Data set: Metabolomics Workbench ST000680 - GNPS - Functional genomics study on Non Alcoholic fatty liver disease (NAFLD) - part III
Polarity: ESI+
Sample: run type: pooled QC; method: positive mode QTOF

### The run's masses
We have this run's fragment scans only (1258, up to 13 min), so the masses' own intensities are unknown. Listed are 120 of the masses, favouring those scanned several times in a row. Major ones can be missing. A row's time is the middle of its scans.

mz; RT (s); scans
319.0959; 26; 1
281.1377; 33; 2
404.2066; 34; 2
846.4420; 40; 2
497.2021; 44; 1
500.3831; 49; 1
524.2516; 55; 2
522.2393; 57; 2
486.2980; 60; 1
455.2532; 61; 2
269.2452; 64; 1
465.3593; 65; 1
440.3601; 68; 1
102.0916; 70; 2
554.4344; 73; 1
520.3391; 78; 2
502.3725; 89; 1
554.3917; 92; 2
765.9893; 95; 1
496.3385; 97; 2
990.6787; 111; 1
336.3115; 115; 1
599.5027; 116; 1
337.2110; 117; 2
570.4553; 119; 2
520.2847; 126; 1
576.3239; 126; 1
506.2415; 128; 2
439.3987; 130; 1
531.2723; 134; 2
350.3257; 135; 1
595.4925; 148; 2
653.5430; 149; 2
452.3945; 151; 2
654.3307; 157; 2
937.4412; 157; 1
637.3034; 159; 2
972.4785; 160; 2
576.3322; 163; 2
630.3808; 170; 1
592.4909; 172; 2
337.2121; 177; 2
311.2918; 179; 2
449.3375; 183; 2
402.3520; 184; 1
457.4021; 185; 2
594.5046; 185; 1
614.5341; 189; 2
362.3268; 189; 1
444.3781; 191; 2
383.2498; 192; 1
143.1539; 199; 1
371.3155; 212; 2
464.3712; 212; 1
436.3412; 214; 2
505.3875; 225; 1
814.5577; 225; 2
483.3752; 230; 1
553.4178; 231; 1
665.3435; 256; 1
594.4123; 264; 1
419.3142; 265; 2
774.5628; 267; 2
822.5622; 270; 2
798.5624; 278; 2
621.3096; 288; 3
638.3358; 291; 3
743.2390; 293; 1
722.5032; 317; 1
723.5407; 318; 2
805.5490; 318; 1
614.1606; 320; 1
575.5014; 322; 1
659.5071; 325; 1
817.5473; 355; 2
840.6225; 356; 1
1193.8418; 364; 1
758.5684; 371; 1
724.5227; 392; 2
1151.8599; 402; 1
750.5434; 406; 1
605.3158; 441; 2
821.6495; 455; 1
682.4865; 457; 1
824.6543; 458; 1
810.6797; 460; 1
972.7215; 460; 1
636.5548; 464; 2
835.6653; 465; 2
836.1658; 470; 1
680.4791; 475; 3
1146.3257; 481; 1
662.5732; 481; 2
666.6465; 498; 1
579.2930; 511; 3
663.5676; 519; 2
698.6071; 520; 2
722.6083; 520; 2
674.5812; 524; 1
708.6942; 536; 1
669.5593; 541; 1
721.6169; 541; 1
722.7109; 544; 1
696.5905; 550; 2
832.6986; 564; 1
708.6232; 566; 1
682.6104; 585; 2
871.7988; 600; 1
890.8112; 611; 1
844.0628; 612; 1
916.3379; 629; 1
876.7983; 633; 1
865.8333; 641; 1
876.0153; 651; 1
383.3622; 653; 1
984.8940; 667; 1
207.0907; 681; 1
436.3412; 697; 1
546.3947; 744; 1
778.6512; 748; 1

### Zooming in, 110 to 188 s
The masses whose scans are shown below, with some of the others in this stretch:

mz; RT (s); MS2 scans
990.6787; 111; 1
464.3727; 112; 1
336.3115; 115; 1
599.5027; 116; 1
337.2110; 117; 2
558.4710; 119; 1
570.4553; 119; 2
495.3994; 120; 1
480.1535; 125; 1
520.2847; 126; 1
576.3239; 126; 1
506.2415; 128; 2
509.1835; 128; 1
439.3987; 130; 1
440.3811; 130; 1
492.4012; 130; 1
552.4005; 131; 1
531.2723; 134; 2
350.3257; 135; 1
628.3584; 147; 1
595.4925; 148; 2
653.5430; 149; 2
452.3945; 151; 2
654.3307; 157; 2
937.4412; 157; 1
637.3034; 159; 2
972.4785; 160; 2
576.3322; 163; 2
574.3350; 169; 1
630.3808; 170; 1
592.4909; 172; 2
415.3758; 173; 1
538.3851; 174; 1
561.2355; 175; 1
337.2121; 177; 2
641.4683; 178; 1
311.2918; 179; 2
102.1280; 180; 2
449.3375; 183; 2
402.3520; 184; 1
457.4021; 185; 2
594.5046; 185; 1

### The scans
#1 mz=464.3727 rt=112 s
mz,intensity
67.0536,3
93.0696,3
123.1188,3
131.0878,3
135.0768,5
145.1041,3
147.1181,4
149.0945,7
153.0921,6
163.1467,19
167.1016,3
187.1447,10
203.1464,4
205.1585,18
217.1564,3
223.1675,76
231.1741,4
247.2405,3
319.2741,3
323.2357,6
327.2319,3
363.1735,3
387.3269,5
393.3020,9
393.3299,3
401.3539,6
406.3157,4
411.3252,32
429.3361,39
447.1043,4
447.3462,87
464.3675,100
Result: Neutral losses: NH3 to 447.3462, H2O + NH3 to 429.3361.

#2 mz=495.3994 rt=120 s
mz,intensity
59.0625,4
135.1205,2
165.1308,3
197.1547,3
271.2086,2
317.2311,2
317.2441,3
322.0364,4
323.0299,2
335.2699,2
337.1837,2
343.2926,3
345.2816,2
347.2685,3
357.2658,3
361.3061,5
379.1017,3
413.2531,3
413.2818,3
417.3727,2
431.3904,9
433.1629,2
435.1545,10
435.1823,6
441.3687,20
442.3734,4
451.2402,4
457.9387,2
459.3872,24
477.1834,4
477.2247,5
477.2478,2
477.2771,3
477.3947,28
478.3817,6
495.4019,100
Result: Neutral losses: 3 H2O to 441.3687.

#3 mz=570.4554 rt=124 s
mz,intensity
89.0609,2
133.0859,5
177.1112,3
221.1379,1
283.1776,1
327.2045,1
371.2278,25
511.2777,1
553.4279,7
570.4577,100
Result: Likely formula C29H60O9 ([M+NH4]+, ion C29H64NO9+).
Fragment ions: 133.0859 C6H13O3+; 177.1112 C8H17O4+; 371.2278 C16H35O9+; 553.4279 C29H61O9+; 570.4577 C29H64NO9+ precursor
Candidates for C29H60O9 [M+NH4]+, with the chance of each: CCCCCCCCCCCC(C)OCCOCCOCCOCCOCCOCCOCCOCCO (0.23); CCCCCCCCCCCCCOCCOCCOCCOCCOCCOCCOCCOCCO (0.06); CCCCCCC(CCCCCC)OCCOCCOCCOCCOCCOCCOCCOCCO (in silico) (0.03); not listed (0.68)

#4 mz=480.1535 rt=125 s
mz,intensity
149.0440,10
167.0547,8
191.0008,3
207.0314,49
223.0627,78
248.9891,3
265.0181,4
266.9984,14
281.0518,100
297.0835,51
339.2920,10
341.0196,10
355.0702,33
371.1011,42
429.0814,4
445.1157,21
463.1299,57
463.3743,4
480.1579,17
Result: Neutral losses: NH3 to 463.1299, H2O + NH3 to 445.1157.

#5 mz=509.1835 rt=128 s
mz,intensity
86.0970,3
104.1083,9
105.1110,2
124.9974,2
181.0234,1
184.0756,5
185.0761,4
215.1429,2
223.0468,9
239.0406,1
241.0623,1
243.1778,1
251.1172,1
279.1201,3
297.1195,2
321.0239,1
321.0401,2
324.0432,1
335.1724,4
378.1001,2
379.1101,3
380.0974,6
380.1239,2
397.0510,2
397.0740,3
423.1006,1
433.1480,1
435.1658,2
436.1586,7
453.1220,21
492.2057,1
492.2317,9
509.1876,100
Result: Neutral losses: C4H8 to 453.1220. Small ions: 86.0970 C5H12N+.

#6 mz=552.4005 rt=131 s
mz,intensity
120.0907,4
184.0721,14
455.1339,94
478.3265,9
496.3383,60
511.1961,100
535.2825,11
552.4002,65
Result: Tentative composition C28H59NO7P+. Some main peaks are unassigned, so the spectrum may be mixed.

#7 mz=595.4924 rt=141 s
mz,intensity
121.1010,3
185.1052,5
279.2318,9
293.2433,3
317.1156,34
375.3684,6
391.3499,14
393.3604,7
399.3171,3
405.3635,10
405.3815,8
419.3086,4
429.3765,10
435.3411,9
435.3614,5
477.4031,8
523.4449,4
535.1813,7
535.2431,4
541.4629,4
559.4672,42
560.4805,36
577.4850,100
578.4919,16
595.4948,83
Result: Tentative composition C36H67O6+. A better scan would help confirm this.
Fragment ions: 279.2318 C18H31O2+; 560.4805 C36H64O4+•; 577.4850 C36H65O5+; 578.4919 C36H66O5+•; 595.4948 C36H67O6+ precursor

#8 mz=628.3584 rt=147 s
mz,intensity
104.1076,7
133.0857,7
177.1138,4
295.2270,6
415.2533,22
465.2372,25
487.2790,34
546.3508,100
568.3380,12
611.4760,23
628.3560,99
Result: Neutral losses: C2H4O2 to 568.3380. Small ions: 104.1076 C5H14NO+.

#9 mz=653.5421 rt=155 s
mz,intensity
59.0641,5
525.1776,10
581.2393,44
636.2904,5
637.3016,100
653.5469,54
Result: Tentative composition C38H73N2O6+. This ion alone may not settle the call. Some main peaks are unassigned, so the spectrum may be mixed.

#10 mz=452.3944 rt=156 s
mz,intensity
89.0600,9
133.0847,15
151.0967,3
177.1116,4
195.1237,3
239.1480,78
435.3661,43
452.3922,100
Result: Likely formula C24H50O6 ([M+NH4]+, ion C24H54NO6+). Likely class: Organooxygen compounds.
Fragment ions: 239.1480 C10H23O6+; 435.3661 C24H51O6+; 452.3922 C24H54NO6+ precursor
Candidates for C24H50O6 [M+NH4]+, with the chance of each: CCCCCCCCCCCCCCOCCOCCOCCOCCOCCO (0.43); CCCCCCCCCCCCC(C)OCCOCCOCCOCCOCCO (in silico) (0.05); not listed (0.52)

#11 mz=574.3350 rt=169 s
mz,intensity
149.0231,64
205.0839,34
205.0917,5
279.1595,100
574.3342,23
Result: Tentative composition C32H48NO8+. This ion alone may not settle the call.
Fragment ions: 149.0231 C8H5O3+; 279.1595 C16H23O4+; 574.3342 C32H48NO8+ precursor

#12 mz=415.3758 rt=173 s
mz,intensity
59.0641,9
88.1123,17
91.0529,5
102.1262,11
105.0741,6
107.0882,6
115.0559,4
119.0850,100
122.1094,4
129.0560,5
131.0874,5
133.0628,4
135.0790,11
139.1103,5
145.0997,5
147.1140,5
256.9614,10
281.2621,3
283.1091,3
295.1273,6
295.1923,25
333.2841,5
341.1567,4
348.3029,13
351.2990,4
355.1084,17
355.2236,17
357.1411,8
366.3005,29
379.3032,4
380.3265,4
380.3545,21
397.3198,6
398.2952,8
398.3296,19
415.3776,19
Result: Small ions: 119.0850 C9H11+, 88.1123 C5H14N+.

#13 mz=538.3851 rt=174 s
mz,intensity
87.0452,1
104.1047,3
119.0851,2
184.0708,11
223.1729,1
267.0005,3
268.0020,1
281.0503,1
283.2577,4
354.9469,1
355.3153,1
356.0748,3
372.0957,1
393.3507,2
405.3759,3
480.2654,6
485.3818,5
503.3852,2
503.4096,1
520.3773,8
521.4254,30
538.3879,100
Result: Composition C27H57NO7P+; not identified further. A better scan would help confirm this.

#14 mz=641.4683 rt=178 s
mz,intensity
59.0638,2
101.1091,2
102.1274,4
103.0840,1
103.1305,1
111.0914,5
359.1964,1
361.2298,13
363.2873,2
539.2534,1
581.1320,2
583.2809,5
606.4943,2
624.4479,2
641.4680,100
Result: Small ions: 111.0914 C6H11N2+, 102.1274 C6H16N+.

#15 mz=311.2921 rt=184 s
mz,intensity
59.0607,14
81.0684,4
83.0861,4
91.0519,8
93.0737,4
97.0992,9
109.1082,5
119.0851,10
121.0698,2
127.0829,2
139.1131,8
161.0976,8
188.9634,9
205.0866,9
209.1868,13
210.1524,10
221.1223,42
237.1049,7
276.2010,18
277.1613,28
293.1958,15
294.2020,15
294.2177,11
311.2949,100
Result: Composition C20H39O2+; not identified further. Possibly formed in the source.

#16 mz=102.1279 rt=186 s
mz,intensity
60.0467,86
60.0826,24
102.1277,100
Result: Tentative composition C6H16N+. A better scan would help confirm this.

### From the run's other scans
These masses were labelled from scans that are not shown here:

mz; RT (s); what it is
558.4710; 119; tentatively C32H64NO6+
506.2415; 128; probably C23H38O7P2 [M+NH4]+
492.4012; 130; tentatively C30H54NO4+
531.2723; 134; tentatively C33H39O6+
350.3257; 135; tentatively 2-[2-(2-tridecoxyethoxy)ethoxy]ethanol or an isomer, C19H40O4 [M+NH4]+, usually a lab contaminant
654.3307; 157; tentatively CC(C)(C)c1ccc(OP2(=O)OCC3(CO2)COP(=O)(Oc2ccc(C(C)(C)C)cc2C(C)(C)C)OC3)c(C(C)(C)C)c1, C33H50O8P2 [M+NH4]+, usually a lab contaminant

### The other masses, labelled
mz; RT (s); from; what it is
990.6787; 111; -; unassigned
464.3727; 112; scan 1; unassigned
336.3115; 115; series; probably a PEG-type polymer or detergent, one of a series with steps of C2H4O
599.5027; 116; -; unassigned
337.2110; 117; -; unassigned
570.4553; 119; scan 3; probably C29H60O9 [M+NH4]+, in a PEG-type series, so probably a contaminant
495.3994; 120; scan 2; unassigned
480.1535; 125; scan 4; unassigned
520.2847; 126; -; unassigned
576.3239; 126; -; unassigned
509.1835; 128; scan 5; unassigned
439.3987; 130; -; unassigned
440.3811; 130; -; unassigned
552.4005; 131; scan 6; tentatively C28H59NO7P+ (the spectrum may be mixed)
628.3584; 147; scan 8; unassigned
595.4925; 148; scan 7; tentatively C36H67O6+
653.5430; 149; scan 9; tentatively C38H73N2O6+ (the spectrum may be mixed)
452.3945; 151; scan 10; probably C24H50O6 [M+NH4]+, in a PEG-type series, so probably a contaminant
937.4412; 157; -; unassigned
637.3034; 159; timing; probably [M+H]+ of the molecule that gives 654.3307 (C33H50O8P2), usually a lab contaminant
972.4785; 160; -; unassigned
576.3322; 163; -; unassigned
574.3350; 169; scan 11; tentatively C32H48NO8+
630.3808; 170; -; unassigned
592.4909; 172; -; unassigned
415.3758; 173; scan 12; unassigned
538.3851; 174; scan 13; probably C27H57NO7P+
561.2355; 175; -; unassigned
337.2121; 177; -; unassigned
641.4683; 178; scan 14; unassigned
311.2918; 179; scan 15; probably C20H39O2+
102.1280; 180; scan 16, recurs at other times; tentatively C6H16N+ (perhaps background, or a peak's tail)
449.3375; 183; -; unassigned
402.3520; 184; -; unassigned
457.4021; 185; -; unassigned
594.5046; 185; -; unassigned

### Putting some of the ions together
- At 157 s, 2 masses probably come from one molecule, tentatively CC(C)(C)c1ccc(OP2(=O)OCC3(CO2)COP(=O)(Oc2ccc(C(C)(C)C)cc2C(C)(C)C)OC3)c(C(C)(C)C)c1 (C33H50O8P2), usually a lab contaminant: 654.3307 [M+NH4]+ and 637.3034 [M+H]+.